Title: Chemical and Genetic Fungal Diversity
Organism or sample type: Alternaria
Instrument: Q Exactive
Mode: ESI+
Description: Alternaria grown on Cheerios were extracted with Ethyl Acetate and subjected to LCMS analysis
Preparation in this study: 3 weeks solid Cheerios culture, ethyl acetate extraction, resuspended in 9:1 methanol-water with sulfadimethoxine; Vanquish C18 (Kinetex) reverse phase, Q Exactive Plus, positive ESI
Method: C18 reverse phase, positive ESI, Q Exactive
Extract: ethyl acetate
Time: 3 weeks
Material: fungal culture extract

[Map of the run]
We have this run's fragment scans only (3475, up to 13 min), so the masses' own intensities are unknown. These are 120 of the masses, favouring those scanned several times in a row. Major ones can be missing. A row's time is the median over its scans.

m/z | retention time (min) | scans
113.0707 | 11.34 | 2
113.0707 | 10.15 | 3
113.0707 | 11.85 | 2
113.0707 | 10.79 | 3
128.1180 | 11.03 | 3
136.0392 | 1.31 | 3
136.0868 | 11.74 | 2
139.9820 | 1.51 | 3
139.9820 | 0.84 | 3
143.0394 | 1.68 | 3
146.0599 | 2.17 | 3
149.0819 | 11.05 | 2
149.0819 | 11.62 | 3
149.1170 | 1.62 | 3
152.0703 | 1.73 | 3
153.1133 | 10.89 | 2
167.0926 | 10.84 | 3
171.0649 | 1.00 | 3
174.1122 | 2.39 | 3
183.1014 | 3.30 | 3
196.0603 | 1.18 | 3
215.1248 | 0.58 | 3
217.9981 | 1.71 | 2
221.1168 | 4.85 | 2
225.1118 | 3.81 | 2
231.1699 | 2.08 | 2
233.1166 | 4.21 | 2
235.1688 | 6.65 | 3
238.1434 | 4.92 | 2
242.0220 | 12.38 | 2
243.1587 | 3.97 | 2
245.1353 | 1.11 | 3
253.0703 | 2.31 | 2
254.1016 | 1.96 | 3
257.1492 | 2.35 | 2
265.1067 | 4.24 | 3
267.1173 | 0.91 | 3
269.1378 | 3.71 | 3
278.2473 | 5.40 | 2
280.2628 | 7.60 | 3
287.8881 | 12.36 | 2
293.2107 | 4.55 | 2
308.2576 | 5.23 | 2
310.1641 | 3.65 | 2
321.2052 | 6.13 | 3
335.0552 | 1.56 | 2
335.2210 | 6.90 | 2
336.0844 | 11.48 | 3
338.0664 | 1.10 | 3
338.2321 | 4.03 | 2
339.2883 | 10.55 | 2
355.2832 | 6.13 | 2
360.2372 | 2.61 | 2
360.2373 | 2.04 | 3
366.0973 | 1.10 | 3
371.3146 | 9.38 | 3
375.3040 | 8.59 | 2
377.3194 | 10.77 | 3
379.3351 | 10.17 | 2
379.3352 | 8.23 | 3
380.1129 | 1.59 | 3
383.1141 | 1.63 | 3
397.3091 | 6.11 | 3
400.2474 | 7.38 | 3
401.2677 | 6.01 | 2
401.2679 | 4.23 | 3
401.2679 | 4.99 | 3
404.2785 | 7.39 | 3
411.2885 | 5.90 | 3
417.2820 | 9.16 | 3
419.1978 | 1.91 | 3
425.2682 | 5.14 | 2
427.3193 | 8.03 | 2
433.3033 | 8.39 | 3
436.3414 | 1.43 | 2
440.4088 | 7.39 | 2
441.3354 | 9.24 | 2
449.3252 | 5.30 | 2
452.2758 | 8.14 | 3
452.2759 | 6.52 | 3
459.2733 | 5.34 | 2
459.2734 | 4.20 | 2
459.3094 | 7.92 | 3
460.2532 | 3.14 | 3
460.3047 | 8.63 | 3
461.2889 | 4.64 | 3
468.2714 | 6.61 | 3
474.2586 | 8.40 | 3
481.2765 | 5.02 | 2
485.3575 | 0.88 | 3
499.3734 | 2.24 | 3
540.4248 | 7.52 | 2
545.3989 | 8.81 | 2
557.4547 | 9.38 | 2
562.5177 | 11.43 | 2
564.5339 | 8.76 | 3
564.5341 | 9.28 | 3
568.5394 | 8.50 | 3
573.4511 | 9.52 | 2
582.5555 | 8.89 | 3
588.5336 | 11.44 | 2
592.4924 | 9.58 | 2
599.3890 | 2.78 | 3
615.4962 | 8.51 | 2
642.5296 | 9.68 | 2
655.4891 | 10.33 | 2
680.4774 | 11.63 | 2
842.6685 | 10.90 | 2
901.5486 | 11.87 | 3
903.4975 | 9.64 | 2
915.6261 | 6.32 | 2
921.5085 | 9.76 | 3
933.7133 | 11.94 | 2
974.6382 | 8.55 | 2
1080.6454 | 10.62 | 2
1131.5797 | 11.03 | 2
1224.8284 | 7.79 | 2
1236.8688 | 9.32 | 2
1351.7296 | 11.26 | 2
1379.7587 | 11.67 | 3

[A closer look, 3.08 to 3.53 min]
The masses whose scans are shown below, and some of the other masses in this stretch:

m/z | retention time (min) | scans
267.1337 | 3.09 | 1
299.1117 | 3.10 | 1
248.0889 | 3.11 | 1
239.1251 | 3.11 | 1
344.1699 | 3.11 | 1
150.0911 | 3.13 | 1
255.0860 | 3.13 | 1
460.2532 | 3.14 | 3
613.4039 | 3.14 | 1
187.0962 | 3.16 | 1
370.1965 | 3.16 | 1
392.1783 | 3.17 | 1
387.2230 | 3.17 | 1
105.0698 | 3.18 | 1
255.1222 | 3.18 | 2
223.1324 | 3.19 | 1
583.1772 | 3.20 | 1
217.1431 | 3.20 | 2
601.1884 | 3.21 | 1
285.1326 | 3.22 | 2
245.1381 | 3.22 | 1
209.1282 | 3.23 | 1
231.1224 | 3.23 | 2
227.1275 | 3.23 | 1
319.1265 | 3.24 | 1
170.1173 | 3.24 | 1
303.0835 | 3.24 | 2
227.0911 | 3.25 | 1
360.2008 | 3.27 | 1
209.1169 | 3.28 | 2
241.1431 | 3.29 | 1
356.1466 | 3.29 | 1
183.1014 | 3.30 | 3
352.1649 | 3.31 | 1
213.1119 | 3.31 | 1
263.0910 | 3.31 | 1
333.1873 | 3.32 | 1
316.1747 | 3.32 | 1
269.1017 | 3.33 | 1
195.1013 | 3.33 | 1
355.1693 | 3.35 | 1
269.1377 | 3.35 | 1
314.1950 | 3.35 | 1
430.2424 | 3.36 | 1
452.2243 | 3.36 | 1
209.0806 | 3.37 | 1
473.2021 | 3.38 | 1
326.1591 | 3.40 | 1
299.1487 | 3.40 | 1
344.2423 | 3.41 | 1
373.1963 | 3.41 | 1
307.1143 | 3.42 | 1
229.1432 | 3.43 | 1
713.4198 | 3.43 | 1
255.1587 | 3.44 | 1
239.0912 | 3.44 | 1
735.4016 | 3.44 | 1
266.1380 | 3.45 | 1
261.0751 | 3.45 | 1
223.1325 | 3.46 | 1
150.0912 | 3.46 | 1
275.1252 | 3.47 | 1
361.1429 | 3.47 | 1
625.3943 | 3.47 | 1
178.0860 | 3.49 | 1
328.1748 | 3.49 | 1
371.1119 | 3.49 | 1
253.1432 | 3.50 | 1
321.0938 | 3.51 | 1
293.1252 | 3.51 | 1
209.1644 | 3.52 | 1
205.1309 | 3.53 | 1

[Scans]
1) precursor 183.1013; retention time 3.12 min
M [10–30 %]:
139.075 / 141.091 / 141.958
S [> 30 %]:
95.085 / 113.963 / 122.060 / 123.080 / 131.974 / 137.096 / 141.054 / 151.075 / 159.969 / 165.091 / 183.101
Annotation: Likely formula C10H14O3 ([M+H]+, ion C10H15O3+).

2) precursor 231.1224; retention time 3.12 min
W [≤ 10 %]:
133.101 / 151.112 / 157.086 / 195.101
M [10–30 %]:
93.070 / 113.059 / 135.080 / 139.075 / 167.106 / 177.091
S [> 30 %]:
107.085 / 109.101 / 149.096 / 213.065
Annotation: Likely formula C11H18O5 ([M+H]+, ion C11H19O5+).

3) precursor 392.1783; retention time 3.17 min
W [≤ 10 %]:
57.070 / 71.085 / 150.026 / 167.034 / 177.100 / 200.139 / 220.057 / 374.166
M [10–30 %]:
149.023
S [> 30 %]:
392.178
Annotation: Likely formula C17H27N3O6 ([M+Na]+, ion C17H27N3NaO6+). This ion alone may not settle the call.

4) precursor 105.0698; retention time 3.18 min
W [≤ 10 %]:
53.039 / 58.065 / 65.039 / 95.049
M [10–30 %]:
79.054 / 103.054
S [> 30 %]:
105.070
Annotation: Ion formula C8H9+; adduct and structure open.

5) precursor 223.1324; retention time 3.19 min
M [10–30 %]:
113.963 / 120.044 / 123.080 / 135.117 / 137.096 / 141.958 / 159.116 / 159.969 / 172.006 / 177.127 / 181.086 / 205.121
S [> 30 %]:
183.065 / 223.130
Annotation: Likely formula C13H18O3 ([M+H]+, ion C13H19O3+).

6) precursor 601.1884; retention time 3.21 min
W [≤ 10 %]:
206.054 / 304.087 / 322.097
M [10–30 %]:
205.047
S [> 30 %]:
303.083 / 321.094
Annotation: Likely formula C28H34O13 ([M+Na]+, ion C28H34NaO13+).

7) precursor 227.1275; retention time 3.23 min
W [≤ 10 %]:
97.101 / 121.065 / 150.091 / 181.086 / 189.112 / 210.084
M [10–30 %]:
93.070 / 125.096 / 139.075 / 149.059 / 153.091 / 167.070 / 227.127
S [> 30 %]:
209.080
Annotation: Ion formula C12H19O4+; adduct and structure open.

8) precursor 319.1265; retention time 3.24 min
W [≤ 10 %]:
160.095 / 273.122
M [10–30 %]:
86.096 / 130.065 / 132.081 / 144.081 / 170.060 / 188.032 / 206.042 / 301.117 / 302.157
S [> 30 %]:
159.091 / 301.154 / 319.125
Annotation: Likely formula C14H20N2O5 ([M+Na]+, ion C14H20N2NaO5+). This scan alone may not settle the call.

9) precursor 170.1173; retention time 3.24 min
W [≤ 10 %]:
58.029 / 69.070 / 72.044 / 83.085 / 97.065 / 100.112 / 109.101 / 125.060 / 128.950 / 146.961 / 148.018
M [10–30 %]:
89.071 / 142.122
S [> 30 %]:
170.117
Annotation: Likely formula C9H15NO2 ([M+H]+, ion C9H16NO2+).

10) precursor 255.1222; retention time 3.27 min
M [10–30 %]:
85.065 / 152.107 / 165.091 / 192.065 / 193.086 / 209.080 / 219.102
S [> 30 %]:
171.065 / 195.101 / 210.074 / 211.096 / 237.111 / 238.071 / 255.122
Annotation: Likely formula C13H18O5 ([M+H]+, ion C13H19O5+).

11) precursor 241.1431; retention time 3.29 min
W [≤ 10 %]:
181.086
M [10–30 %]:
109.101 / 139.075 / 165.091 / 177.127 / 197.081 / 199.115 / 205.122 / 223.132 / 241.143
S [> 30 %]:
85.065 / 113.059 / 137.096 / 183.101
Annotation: Likely formula C13H20O4 ([M+H]+, ion C13H21O4+).

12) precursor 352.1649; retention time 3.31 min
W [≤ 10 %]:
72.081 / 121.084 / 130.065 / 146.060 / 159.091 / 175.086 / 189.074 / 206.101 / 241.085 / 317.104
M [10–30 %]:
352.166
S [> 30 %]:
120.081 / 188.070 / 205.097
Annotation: [M+H]+, C20H21N3O3, NC(Cc1ccccc1)C(=O)NC(Cc1c[nH]c2ccccc12)C(=O)O, H-phe-trp-oh [level 2]

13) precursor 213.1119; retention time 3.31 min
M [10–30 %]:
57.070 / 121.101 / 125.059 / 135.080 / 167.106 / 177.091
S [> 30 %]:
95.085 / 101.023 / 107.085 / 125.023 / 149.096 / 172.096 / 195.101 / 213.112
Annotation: Appears at about the same time as scan 2, and together they fit one molecule, C11H18O5, as [M+H]+ there and [M+H-H2O]+ here. That would make the ion C11H17O4+.

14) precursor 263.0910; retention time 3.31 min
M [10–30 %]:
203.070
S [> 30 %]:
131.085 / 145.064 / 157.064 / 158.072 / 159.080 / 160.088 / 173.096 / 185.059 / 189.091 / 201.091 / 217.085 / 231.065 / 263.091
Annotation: Ion formula C14H15O5+; adduct and structure open.
Possible structures for C14H14O5 [M+H]+ (probability):
  COc1cc(C)c2c(c1)C1OC(=O)CC1(C)OC2=O, p=0.06
  COC(=O)C12CC(=O)OC1c1cc(OC)ccc1C2, p=0.05
  CC=C1C(=O)OC23C=CC4C(OC)=COC(OC12)C43 (in silico), p=0.05
  COC(=O)C1=CC2C=C(C)C1C1(CCC(=O)O1)C2=O, p=0.03
  other, p=0.81

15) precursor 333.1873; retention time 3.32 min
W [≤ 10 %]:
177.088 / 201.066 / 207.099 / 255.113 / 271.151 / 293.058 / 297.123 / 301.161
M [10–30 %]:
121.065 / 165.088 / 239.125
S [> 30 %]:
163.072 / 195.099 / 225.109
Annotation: Likely formula C12H24N6O5 ([M+H]+, ion C12H25N6O5+).
Possible structures for C12H24N6O5 [M+H]+ (probability):
  COCN(COC)c1nc(NCO)nc(N(COC)COC)n1, p=0.47
  COCNc1nc(N(CO)COC)nc(N(COC)COC)n1, p=0.30
  other, p=0.23

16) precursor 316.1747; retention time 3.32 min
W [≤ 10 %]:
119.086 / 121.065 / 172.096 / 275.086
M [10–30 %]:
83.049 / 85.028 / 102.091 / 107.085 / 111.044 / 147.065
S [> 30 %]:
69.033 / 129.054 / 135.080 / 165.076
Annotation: Ion formula C15H26NO6+; adduct and structure open.

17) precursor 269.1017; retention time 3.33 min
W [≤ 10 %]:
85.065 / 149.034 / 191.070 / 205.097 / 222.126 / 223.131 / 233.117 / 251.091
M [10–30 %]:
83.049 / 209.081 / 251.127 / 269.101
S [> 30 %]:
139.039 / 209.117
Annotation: Likely formula C13H16O6 ([M+H]+, ion C13H17O6+).

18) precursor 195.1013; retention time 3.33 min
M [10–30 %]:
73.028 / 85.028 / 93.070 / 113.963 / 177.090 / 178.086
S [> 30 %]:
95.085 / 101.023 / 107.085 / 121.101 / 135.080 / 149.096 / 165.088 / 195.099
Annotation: Ion formula C11H15O3+; adduct and structure open.

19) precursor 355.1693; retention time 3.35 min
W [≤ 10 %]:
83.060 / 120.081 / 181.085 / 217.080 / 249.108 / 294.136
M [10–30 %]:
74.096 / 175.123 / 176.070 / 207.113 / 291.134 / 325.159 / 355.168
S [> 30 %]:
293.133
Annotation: Elutes with scan 15, and the two masses fit one molecule, C12H24N6O5, as [M+H]+ there and [M+Na]+ here. That would make the ion C12H24N6NaO5+.

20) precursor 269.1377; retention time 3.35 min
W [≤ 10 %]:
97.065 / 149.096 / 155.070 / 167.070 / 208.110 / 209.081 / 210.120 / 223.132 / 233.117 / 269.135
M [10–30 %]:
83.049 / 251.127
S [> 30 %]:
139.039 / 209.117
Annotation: Ion formula C14H21O5+; adduct and structure open.

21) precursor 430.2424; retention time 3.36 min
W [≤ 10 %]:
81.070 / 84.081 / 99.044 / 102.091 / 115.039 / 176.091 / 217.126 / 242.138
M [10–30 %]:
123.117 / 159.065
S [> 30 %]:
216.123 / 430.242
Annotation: Ion formula C21H36NO8+; adduct and structure open.

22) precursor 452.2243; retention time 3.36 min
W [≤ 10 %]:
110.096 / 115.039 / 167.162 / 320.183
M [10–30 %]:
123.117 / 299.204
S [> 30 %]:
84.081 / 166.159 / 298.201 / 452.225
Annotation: [M+Na]+ of C21H35NO8; best candidate, uncertain: COC(=O)CCC(=O)OCCN1C(C)(C)CC(OC(=O)CCC(=O)OC)CC1(C)C.
Possible structures for C21H35NO8 [M+Na]+ (probability):
  COC(=O)CCC(=O)OCCN1C(C)(C)CC(OC(=O)CCC(=O)OC)CC1(C)C, p=0.52
  other, p=0.48

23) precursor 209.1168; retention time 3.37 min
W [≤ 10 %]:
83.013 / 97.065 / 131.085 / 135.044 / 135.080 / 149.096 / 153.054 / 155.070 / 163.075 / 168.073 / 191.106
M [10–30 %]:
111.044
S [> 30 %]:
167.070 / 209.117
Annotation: Ion formula C12H17O3+; adduct and structure open.

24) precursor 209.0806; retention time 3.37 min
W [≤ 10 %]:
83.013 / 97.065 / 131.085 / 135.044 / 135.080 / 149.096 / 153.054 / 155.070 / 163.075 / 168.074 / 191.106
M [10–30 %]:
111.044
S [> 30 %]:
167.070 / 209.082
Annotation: Ion formula C11H13O4+; adduct and structure open.

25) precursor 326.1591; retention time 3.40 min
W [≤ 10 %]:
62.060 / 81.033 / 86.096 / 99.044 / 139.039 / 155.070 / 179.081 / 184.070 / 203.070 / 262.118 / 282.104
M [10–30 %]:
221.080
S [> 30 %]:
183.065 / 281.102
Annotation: Ion formula C16H24NO6+; adduct and structure open.

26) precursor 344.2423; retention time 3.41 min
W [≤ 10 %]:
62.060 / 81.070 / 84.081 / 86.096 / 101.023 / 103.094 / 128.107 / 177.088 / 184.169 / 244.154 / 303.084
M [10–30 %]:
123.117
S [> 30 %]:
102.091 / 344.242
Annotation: Likely formula C18H33NO5 ([M+H]+, ion C18H34NO5+).
Possible structures for C18H33NO5 [M+H]+ (probability):
  CCCOC(=O)CCC(=O)OC1CC(C)(C)N(CCO)C(C)(C)C1 (in silico), p=0.07
  CC(C)OC(=O)CCC(=O)OC1CC(C)(C)N(CCO)C(C)(C)C1 (in silico), p=0.04
  other, p=0.89

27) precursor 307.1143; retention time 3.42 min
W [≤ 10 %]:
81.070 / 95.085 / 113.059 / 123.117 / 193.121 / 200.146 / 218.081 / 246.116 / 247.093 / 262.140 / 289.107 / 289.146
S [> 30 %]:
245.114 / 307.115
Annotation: Likely formula C14H20O6 ([M+Na]+, ion C14H20NaO6+).

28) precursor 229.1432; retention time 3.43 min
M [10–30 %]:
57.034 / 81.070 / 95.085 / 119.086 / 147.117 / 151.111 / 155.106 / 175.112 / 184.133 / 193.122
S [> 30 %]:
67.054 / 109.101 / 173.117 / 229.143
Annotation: Likely formula C12H20O4 ([M+H]+, ion C12H21O4+).

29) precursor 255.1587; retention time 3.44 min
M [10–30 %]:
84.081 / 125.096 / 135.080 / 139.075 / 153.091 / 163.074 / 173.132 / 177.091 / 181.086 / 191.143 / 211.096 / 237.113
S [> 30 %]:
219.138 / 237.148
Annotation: Formula only (level 4): ion C14H23O4+; adduct uncertain.

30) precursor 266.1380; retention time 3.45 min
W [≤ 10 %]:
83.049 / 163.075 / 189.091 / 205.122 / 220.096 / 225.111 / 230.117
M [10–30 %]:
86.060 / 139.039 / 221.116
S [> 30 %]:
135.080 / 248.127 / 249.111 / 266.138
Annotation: Ion formula C14H20NO4+; adduct and structure open.

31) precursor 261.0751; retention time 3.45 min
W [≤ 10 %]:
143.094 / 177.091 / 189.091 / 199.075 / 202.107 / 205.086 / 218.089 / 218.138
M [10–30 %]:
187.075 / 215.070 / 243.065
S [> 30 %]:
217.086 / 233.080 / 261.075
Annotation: Likely formula C14H12O5 ([M+H]+, ion C14H13O5+).
Possible structures (probability):
  1-deoxyrubralactone, COc1cc(O)c2c(=O)oc3c(c2c1)C(C)CC3=O as [M+H]+, p=0.19
  Alternarienonic acid, COc1cc(O)c(C(=O)O)c(C2=C(C)CC(O)C2=O)c1 as [M+H-H2O]+, p=0.07
  other, p=0.74

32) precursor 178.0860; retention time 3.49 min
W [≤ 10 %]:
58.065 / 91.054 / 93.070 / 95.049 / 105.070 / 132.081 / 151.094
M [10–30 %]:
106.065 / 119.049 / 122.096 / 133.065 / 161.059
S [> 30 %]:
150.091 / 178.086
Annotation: Ion formula C10H12NO2+; adduct and structure open.

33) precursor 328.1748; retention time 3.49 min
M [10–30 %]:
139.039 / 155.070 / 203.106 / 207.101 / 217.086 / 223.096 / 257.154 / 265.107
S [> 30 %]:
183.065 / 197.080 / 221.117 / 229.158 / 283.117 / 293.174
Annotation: Likely formula C16H22O6 ([M+NH4]+, ion C16H26NO6+).

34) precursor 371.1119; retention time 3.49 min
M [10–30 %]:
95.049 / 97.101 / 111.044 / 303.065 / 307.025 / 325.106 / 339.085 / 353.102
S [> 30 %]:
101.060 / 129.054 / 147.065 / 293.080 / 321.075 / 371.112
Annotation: Level 4: C20H19O7+.

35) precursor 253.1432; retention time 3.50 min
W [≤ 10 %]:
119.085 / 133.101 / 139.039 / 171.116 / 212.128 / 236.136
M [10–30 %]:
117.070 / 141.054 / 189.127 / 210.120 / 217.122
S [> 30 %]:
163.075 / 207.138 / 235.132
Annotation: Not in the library, but it fragments like 9a-hydroxy-3,4a,5-trimethyl-5,6,7,8,8a,9-hexahydro-4H-benzo[f][1]benzofuran-2-one (CC1=C2CC3(C)C(C)CCCC3CC2(O)OC1=O) offset by +1.9793 = +O -CH2. 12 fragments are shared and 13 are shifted. So [M+H]+ of C14H20O4. The scaffold is a hypothesis.

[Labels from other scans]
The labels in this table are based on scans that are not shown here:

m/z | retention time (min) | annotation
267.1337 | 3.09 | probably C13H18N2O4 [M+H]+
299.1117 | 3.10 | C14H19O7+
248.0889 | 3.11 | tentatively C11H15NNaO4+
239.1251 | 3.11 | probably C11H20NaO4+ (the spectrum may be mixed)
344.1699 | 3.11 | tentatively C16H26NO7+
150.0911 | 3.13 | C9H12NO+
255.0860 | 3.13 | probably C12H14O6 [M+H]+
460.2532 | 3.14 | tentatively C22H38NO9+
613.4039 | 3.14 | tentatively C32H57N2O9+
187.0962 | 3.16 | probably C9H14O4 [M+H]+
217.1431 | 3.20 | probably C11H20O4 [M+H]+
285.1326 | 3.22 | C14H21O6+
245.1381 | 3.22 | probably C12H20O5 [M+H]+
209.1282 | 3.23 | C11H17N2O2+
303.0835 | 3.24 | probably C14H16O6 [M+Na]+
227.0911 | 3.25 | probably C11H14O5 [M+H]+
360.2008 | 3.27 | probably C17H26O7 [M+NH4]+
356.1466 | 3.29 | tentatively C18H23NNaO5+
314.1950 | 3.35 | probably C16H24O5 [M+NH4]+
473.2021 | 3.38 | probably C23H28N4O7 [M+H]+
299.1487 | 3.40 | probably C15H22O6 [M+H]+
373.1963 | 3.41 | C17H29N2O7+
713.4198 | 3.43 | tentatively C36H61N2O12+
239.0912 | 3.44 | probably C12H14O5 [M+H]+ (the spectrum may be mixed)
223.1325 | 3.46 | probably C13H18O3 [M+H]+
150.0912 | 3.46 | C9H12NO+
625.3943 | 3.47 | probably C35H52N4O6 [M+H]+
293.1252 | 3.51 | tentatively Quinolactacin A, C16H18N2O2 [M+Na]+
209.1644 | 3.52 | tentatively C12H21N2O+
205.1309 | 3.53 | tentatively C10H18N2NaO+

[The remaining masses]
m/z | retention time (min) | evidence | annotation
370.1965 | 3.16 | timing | probably [M+H]+ of the molecule that gives 392.1783 (C17H27N3O6)
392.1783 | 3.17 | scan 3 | probably C17H27N3O6 [M+Na]+
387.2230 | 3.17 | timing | probably [M+NH4]+ of the molecule that gives 392.1783 (C17H27N3O6)
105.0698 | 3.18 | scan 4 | probably C8H9+
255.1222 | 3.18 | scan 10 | probably C13H18O5 [M+H]+
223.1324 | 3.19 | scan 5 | probably C13H18O3 [M+H]+
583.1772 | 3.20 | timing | probably [2M+Na]+ of the molecule that gives 303.0835 (C14H16O6)
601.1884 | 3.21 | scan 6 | probably C28H34O13 [M+Na]+
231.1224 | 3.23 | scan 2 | probably C11H18O5 [M+H]+
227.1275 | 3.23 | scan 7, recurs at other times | C12H19O4+ (perhaps background, or a peak's tail)
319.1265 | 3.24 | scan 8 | probably C14H20N2O5 [M+Na]+
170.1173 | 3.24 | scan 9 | probably C9H15NO2 [M+H]+
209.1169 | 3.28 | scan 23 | C12H17O3+
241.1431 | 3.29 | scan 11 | probably C13H20O4 [M+H]+
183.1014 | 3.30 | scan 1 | probably C10H14O3 [M+H]+
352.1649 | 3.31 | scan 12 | putatively H-phe-trp-oh, C20H21N3O3 [M+H]+
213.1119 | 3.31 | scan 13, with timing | probably [M+H-H2O]+ of the molecule that gives 231.1224 (C11H18O5)
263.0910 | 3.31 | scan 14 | C14H15O5+
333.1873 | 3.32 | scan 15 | probably C12H24N6O5 [M+H]+
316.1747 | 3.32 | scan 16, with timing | probably [M+NH4]+ of the molecule that gives 299.1487 (C15H22O6)
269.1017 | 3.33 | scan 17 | probably C13H16O6 [M+H]+
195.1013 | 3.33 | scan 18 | C11H15O3+
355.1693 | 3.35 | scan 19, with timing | probably [M+Na]+ of the molecule that gives 333.1873 (C12H24N6O5)
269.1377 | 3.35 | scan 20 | C14H21O5+
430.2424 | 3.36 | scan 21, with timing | probably [M+H]+ of the molecule that gives 452.2243 (C21H35NO8), usually a lab contaminant
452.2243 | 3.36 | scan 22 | tentatively COC(=O)CCC(=O)OCCN1C(C)(C)CC(OC(=O)CCC(=O)OC)CC1(C)C, C21H35NO8 [M+Na]+, usually a lab contaminant
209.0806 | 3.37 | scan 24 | C11H13O4+
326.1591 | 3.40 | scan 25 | C16H24NO6+
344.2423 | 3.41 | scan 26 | probably C18H33NO5 [M+H]+
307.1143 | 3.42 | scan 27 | probably C14H20O6 [M+Na]+
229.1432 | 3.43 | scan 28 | probably C12H20O4 [M+H]+
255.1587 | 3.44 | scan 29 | C14H23O4+
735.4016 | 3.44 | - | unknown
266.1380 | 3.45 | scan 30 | C14H20NO4+
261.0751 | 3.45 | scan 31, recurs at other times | probably C14H12O5 [M+H]+ (perhaps background, or a peak's tail)
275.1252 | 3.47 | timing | probably [M+Na]+ of the molecule that gives 253.1432 (C14H20O4)
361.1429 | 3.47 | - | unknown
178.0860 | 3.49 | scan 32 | C10H12NO2+
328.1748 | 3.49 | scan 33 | probably C16H22O6 [M+NH4]+
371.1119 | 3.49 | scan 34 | C20H19O7+
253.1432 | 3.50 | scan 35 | probably C14H20O4 [M+H]+
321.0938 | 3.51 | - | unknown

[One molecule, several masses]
- At 3.17 min, 3 masses probably come from one molecule, C17H27N3O6: 392.1783 [M+Na]+, 370.1965 [M+H]+ and 387.2230 [M+NH4]+.
- At 3.23 min, 2 masses probably come from one molecule, C11H18O5: 231.1224 [M+H]+ and 213.1119 [M+H-H2O]+.
- At 3.24 min, 2 masses probably come from one molecule, C14H16O6: 303.0835 [M+Na]+ and 583.1772 [2M+Na]+.
- At 3.32 min, 2 masses probably come from one molecule, C12H24N6O5: 333.1873 [M+H]+ and 355.1693 [M+Na]+.
- At 3.36 min, 2 masses probably come from one molecule, tentatively COC(=O)CCC(=O)OCCN1C(C)(C)CC(OC(=O)CCC(=O)OC)CC1(C)C (C21H35NO8), usually a lab contaminant: 452.2243 [M+Na]+ and 430.2424 [M+H]+.
- At 3.40 min, 2 masses probably come from one molecule, C15H22O6: 299.1487 [M+H]+ and 316.1747 [M+NH4]+.
- At 3.50 min, 2 masses probably come from one molecule, C14H20O4: 253.1432 [M+H]+ and 275.1252 [M+Na]+.